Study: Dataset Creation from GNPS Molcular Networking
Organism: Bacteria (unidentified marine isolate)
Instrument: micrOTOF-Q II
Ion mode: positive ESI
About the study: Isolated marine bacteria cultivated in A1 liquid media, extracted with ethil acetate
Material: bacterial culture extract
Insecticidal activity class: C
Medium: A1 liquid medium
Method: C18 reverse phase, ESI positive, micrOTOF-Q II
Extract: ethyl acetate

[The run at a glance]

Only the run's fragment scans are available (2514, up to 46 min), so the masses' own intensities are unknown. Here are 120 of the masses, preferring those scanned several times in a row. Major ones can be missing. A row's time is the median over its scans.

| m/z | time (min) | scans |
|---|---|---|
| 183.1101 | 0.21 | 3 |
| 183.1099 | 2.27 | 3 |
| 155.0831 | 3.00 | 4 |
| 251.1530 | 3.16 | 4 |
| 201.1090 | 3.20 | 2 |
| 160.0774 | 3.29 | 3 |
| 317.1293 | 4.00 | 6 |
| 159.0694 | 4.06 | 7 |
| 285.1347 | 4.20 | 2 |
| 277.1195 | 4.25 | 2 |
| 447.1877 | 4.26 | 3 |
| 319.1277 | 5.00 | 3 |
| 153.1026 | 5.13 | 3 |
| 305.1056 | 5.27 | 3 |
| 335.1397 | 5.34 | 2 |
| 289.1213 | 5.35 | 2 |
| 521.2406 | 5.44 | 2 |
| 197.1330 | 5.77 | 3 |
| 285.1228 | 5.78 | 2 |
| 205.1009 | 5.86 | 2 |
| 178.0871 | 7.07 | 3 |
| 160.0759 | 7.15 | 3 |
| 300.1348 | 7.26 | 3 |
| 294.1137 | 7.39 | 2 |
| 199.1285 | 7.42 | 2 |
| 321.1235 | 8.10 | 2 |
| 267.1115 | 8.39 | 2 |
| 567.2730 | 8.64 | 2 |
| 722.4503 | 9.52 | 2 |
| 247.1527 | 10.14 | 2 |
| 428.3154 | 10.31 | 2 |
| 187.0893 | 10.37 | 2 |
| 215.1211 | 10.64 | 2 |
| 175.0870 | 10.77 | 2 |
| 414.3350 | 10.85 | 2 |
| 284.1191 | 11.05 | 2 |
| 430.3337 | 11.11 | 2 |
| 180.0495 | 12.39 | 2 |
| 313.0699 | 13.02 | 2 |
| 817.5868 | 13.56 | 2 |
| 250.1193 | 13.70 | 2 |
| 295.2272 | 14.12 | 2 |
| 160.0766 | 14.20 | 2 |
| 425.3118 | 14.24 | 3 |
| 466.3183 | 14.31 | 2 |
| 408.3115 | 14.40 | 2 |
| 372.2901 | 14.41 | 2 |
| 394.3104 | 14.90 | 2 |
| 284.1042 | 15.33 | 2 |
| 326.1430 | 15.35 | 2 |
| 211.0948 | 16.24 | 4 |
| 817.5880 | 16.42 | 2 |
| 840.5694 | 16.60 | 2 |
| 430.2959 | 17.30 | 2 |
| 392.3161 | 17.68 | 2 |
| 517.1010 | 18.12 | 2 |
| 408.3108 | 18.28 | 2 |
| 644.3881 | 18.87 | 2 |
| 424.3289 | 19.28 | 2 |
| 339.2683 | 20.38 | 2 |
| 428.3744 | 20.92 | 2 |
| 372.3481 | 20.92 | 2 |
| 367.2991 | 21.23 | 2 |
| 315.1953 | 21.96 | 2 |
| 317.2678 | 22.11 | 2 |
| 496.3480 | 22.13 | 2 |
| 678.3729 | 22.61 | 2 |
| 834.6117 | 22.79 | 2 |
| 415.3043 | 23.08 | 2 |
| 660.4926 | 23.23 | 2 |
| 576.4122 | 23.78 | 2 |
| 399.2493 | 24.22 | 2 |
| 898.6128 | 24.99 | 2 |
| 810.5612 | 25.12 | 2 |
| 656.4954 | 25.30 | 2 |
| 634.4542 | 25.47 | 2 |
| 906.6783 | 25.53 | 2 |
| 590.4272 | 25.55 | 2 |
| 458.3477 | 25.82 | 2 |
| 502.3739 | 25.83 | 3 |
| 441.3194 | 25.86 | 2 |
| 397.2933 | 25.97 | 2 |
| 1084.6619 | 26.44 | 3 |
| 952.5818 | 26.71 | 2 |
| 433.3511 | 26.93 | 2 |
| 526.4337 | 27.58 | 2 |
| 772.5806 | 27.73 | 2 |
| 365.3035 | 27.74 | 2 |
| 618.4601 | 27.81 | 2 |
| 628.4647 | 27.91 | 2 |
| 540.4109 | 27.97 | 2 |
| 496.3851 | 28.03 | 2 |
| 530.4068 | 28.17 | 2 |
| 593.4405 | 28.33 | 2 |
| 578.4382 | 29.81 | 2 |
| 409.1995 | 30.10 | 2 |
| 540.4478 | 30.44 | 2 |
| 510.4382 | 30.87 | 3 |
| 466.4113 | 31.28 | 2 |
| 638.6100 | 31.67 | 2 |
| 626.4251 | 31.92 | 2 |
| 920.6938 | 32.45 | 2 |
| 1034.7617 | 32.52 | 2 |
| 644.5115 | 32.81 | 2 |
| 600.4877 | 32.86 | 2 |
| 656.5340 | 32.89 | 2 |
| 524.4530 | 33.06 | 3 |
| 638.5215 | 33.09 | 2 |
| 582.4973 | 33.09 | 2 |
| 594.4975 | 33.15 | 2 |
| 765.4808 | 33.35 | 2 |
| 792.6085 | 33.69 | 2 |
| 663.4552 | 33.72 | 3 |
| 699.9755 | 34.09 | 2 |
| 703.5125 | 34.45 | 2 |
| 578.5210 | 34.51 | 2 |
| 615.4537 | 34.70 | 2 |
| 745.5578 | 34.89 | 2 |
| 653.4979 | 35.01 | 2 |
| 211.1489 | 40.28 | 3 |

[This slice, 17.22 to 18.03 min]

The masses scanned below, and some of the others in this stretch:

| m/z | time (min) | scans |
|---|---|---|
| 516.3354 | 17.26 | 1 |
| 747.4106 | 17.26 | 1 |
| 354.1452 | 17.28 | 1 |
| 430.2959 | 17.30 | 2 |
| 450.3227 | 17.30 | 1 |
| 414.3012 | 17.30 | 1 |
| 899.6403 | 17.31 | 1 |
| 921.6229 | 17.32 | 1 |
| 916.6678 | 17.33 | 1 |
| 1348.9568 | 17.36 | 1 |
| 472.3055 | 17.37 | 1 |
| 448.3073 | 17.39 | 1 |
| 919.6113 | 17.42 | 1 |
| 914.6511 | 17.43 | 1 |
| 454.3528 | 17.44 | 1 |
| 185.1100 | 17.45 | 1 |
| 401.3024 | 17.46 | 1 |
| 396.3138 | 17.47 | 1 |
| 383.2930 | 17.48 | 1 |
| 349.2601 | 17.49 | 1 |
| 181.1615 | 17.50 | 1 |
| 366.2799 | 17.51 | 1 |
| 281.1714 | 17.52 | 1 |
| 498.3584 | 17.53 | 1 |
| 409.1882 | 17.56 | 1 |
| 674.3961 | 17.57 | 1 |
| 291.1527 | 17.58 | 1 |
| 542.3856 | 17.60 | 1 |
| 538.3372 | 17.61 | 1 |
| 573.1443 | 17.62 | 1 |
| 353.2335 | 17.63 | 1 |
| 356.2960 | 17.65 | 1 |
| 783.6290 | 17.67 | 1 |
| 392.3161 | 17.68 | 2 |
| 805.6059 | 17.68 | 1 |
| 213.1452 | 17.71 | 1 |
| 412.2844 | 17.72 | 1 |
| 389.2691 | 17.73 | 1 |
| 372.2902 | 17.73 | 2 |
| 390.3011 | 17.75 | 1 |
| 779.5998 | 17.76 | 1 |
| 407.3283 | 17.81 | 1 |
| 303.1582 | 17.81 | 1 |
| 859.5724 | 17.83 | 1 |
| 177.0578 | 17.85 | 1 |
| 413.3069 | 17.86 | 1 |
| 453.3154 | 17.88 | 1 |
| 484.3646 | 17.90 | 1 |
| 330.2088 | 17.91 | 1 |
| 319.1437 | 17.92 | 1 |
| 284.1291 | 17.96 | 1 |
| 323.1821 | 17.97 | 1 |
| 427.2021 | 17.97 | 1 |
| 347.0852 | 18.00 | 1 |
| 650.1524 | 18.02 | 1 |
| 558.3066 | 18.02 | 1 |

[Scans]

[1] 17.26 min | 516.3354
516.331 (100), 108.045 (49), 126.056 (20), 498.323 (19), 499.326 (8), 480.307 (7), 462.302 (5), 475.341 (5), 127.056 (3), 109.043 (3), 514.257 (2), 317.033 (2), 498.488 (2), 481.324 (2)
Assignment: Neutral losses: H2O to 498.323, 2 H2O to 480.307. Low-mass fragments fit 108.045 C6H6NO+. No formula scored well. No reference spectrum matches.

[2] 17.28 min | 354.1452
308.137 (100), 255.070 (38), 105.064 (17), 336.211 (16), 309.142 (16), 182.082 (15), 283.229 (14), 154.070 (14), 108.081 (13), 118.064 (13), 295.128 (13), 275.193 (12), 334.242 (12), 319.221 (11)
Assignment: Neutral losses: CH2O2 to 308.137. Low-mass fragments fit 108.081 C7H10N+, 105.064 C3H9N2O2+. No formula scored well. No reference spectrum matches.

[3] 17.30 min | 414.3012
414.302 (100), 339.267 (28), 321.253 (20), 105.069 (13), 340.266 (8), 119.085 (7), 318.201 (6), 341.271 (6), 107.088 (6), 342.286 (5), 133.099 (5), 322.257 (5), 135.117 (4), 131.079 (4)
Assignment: Tentative composition C26H40NO3+. May be an in-source fragment.

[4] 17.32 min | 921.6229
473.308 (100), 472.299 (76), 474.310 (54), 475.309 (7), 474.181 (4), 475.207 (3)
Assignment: Tentative composition C52H86N2NaO10+.
Structure candidates for C26H43NO5 [2M+Na]+, most likely first: Glycoursodeoxycholic acid, CC(CCC(=O)NCC(=O)O)C1CCC2C3C(O)CC4CC(O)CCC4(C)C3CCC12C, p=25% | glycodeoxycholic acid, CC(CCC(=O)NCC(=O)O)C1CCC2C3CCC4CC(O)CCC4(C)C3CC(O)C12C, p=6% | none of these, p=69%

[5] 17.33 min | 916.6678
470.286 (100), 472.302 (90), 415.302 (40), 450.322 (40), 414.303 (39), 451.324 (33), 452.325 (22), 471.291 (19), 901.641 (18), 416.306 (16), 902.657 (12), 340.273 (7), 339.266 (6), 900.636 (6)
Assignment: Ion formula C52H90N3O10+; adduct and structure open. Another ion of the same compound would help confirm this.
Peak assignments: 451.324 = C23H47O8+ | 415.302 = C23H43O6+ | 340.273 = C22H34N3+ | 339.266 = C24H35O+

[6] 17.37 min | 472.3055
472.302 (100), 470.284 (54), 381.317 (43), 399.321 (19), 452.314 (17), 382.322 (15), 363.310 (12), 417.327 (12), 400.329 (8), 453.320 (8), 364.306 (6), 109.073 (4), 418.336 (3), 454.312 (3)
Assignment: Ion formula C26H43NNaO5+; adduct and structure open. Another ion of the same compound would help confirm this.

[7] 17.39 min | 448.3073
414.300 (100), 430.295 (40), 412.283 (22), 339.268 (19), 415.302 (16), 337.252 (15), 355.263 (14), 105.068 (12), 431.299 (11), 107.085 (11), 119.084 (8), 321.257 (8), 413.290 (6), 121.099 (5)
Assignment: Ion formula C26H42NO5+; adduct and structure open.
Peak assignments: 430.295 = C26H40NO4+ (loss of H2O) | 412.283 = C26H38NO3+ (loss of 2 H2O) | 355.263 = C24H35O2+ (loss of C2H7NO3) | 339.268 = C24H35O+ | 337.252 = C24H33O+ | 321.257 = C24H33+ | 121.099 = C9H13+ | 119.084 = C9H11+ | 107.085 = C8H11+ | 105.068 = C8H9+

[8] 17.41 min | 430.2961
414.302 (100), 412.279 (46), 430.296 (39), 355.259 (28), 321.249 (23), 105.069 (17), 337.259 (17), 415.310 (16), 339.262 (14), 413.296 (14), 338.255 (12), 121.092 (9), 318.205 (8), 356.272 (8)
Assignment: Ion formula C26H40NO4+; adduct and structure open. This scan alone may not settle the call.

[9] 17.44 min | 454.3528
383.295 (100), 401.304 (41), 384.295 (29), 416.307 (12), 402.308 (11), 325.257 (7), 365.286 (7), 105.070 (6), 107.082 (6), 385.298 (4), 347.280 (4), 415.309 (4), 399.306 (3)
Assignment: Low-mass fragments fit 105.070 C8H9+. Ranked ion formulas (unconfirmed): C26H48NO5+ 0.25. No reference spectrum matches. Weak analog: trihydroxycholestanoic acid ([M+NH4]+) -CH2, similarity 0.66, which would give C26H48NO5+.

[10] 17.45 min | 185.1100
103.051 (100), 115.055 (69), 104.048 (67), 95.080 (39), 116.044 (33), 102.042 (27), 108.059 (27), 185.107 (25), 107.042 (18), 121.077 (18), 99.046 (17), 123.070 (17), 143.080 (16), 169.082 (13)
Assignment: Tentative composition C12H13N2+. This scan alone may not settle the call. Much of the strong signal is not assigned to this ion.

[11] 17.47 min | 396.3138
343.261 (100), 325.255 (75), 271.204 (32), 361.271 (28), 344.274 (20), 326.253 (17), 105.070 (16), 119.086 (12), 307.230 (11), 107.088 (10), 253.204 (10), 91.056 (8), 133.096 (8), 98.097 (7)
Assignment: Tentative composition C23H42NO4+.
Peak assignments: 361.271 = C23H37O3+ (loss of H2O + NH3) | 343.261 = C23H35O2+ (loss of 2 H2O + NH3) | 119.086 = C9H11+ | 105.070 = C8H9+ | 98.097 = C6H12N+

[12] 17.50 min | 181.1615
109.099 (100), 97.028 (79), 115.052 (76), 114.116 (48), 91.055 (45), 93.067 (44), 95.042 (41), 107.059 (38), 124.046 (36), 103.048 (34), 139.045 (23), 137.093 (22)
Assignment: No formula scored well. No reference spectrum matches.

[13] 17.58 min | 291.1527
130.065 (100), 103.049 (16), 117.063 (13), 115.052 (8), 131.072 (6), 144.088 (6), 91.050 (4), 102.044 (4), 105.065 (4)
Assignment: Low-mass fragments fit 130.065 C9H8N+, 103.049 C3H7N2O2+. Often a marker: 130.065 (indole methylene); isomers are possible. No formula scored well. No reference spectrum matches.

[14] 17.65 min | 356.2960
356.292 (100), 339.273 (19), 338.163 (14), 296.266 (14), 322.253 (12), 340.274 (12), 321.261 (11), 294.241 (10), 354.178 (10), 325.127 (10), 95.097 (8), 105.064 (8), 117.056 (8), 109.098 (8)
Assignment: Tentative composition C24H38NO+. This scan alone may not settle the call.

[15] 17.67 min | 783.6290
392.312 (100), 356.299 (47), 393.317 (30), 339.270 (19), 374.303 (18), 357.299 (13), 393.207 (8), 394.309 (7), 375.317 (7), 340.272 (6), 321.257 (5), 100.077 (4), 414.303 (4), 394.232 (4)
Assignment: Tentative composition C48H83N2O6+.
Structure candidates for C24H41NO3 [2M+H]+, most likely first: CC(CCC(N)=O)C1CCC2C3CCC4CC(O)CCC4(C)C3CC(O)C12C, p=19% | CC(CCC(N)=O)C1CCC2C3C(O)CC4CC(O)CCC4(C)C3CCC12C, p=4% | CC(CCC(N)=O)C1C(O)(O)CC2C3CCC4CCCCC4(C)C3CCC21C, p=3% | none of these, p=74%
Peak assignments: 394.309 = C27H40NO+ | 392.312 = C24H42NO3+ | 374.303 = C24H40NO2+ | 357.299 = C21H41O4+ | 339.270 = C24H35O+ | 321.257 = C24H33+ | 100.077 = C5H10NO+

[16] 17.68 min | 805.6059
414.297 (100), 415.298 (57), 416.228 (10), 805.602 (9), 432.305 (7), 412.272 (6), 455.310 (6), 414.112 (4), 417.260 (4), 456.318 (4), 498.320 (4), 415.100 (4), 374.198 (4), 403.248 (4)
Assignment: C48H82N2NaO6+; most likely C24H41NO3 as [2M+Na]+. No structure assigned. Another ion of the same compound would help confirm this.

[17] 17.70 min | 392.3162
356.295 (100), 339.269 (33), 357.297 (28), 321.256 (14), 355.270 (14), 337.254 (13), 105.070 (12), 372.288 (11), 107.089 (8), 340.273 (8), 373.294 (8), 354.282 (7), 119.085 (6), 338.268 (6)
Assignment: Comes out with scan 16, and together they fit one molecule, C24H41NO3, as [2M+Na]+ there and [M+H]+ here. The ion is then C24H42NO3+.
Structure candidates for C24H41NO3 [M+H]+, most likely first: CC(CCC(N)=O)C1CCC2C3CCC4CC(O)CCC4(C)C3CC(O)C12C, p=17% | CC(CCC(N)=O)C1CCC2C3C(O)CC4CC(O)CCC4(C)C3CCC12C, p=11% | CC(CCC(N)=O)C1CCC2C3CC(O)C4CC(O)CCC4(C)C3CCC12C (in silico), p=4% | none of these, p=68%
Peak assignments: 356.295 = C24H38NO+ (loss of 2 H2O) | 339.269 = C24H35O+ (loss of 2 H2O + NH3) | 338.268 = C20H36NO3+ (loss of C4H6) | 321.256 = C24H33+ | 119.085 = C9H11+ | 105.070 = C8H9+

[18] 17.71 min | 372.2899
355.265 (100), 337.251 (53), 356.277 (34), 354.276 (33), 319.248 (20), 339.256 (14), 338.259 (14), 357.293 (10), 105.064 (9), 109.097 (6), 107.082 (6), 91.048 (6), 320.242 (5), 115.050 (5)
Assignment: Neutral losses: H2O to 354.276, H2O + NH3 to 337.251. No formula scored well. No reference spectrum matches.

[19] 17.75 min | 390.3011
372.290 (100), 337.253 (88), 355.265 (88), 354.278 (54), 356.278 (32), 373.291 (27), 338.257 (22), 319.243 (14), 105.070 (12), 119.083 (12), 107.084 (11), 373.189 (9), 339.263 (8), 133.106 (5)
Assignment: Ion formula C24H40NO3+; adduct and structure open. Another ion of the same compound would help confirm this.
Peak assignments: 372.290 = C24H38NO2+ (loss of H2O) | 354.278 = C24H36NO+ (loss of 2 H2O) | 337.253 = C24H33O+ (loss of 2 H2O + NH3) | 319.243 = C24H31+ | 107.084 = C8H11+ | 105.070 = C8H9+

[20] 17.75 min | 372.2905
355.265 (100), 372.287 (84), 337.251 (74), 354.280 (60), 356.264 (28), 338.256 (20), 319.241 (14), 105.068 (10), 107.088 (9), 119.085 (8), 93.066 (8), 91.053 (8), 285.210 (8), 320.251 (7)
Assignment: Tentative composition C24H38NO2+. This scan alone may not settle the call.

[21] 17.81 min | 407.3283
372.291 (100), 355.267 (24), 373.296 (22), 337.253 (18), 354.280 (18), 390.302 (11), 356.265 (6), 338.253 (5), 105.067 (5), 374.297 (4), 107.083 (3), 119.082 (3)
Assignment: C24H43N2O3+; most likely C24H39NO3 as [M+NH4]+. No structure assigned.
Peak assignments: 372.291 = C24H38NO2+ (loss of H2O + NH3) | 354.280 = C24H36NO+ (loss of 2 H2O + NH3)

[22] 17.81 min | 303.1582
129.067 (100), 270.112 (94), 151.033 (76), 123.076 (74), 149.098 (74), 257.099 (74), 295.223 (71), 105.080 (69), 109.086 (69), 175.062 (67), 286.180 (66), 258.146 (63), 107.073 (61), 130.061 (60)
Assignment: No formula scored well. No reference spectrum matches.

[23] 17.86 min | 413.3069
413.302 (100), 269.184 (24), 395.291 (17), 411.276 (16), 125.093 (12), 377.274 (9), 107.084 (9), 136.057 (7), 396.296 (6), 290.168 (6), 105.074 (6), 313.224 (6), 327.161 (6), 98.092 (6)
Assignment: Tentative composition C27H41O3+.

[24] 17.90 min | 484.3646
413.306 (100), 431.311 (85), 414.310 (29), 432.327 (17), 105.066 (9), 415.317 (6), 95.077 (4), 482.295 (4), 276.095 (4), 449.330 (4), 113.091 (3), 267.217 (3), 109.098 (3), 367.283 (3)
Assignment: C27H50NO6+; most likely C27H46O6 as [M+NH4]+. No structure assigned.
Structure candidates for C27H46O6 [M+NH4]+, most likely first: CC(CCC(O)C(C)C(=O)O)C1CCC2C3C(O)CC4CC(O)CCC4(C)C3CC(O)C12C, p=29% | CC(CCCC(C)(O)C(=O)O)C1CCC2C3C(O)CC4CC(O)CCC4(C)C3CC(O)C12C, p=9% | CC(CC(O)CC(C)C1CCC2C3C(O)CC4CC(O)CCC4(C)C3CC(O)C12C)C(=O)O, p=8% | CC(CCCC(C)C1CCC2C3C(O)C(O)C4CC(O)CCC4(C)C3CC(O)C12C)C(=O)O, p=7% | CC(CCCC(CO)C(=O)O)C1CCC2C3C(O)CC4CC(O)CCC4(C)C3CC(O)C12C, p=5% | none of these, p=42%
Peak assignments: 432.327 = C23H46NO6+ (loss of C4H4) | 431.311 = C27H43O4+ (loss of 2 H2O + NH3) | 413.306 = C27H41O3+

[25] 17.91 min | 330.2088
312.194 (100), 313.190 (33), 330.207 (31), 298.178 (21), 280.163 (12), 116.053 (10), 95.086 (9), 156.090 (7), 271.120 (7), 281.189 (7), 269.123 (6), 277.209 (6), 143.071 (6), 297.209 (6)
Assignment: C20H28NO3+; most likely C20H27NO3 as [M+H]+. No structure assigned.
Peak assignments: 330.207 = C20H28NO3+ precursor | 312.194 = C20H26NO2+ (loss of H2O) | 298.178 = C19H24NO2+ (loss of CH4O) | 143.071 = C7H11O3+ | 95.086 = C7H11+

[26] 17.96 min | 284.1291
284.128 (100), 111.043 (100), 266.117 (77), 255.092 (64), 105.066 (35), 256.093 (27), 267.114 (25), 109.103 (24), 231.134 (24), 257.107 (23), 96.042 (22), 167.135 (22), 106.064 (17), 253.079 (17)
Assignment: C17H18NO3+; most likely C17H17NO3 as [M+H]+. No structure assigned.

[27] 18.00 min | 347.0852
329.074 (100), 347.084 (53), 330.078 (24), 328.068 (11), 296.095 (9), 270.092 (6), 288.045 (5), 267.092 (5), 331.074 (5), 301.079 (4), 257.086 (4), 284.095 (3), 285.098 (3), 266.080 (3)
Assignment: Ranked ion formulas (unconfirmed): C17H16FN2O3S+ 0.54; C17H13F2N2O4+ 0.33; C20H15N2O2S+ 0.10. If right, neutral C17H15FN2O3S, [M+H]+. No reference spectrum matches.

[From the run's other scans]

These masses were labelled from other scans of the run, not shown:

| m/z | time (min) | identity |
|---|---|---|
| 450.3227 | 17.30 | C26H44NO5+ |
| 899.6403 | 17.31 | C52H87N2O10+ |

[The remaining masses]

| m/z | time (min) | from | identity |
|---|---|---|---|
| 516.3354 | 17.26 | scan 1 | not assigned |
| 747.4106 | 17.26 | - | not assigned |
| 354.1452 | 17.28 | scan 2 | not assigned |
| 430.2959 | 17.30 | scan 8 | probably C26H40NO4+ |
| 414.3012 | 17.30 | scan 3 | tentatively C26H40NO3+ |
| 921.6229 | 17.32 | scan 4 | tentatively C52H86N2NaO10+ |
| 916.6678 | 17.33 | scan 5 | probably C52H90N3O10+ |
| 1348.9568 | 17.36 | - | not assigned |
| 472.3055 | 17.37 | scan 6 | probably C26H43NNaO5+ |
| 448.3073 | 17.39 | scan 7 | C26H42NO5+ |
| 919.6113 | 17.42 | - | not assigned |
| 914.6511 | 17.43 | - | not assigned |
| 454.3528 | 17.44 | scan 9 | not assigned |
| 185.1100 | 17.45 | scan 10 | tentatively C12H13N2+ (the spectrum may be mixed) |
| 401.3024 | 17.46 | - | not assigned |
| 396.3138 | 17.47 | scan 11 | tentatively C23H42NO4+ |
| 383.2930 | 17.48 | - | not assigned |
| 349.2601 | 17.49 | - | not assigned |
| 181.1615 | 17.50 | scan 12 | not assigned |
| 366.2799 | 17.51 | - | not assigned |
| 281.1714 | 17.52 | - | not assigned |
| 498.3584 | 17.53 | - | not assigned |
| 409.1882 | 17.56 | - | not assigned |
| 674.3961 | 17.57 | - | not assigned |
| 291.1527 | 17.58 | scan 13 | not assigned |
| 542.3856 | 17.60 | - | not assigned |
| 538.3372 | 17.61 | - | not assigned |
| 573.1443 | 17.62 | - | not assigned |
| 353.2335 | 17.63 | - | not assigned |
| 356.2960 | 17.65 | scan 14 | tentatively C24H38NO+ |
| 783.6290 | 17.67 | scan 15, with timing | probably [2M+H]+ of the molecule that gives 392.3161 (C24H41NO3) |
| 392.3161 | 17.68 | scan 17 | probably C24H41NO3 [M+H]+ |
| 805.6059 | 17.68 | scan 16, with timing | probably [2M+Na]+ of the molecule that gives 392.3161 (C24H41NO3) |
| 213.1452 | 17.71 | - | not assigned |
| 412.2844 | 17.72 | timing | probably [M+Na]+ of the molecule that gives 407.3283 (C24H39NO3) |
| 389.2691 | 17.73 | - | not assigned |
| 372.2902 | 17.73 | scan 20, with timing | probably [M+H-H2O]+ of the molecule that gives 407.3283 (C24H39NO3) |
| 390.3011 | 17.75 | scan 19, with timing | probably [M+H]+ of the molecule that gives 407.3283 (C24H39NO3) |
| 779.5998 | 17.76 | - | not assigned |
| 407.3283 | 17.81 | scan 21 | probably C24H39NO3 [M+NH4]+ |
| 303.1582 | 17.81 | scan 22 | not assigned |
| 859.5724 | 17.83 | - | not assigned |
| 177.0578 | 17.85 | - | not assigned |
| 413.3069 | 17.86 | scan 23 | tentatively C27H41O3+ |
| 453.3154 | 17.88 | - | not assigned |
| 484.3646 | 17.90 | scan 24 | probably C27H46O6 [M+NH4]+ |
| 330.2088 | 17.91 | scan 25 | probably C20H27NO3 [M+H]+ |
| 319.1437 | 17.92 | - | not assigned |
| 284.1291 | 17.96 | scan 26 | probably C17H17NO3 [M+H]+ |
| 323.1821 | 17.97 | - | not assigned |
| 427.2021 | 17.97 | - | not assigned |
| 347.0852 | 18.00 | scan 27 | not assigned |
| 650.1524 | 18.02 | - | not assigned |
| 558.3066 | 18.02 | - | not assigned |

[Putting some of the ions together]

- At 17.68 min, 3 masses probably come from one molecule, C24H41NO3: 392.3161 [M+H]+, 783.6290 [2M+H]+ and 805.6059 [2M+Na]+.
- At 17.81 min, 4 masses probably come from one molecule, C24H39NO3: 407.3283 [M+NH4]+, 390.3011 [M+H]+, 412.2844 [M+Na]+ and 372.2902 [M+H-H2O]+.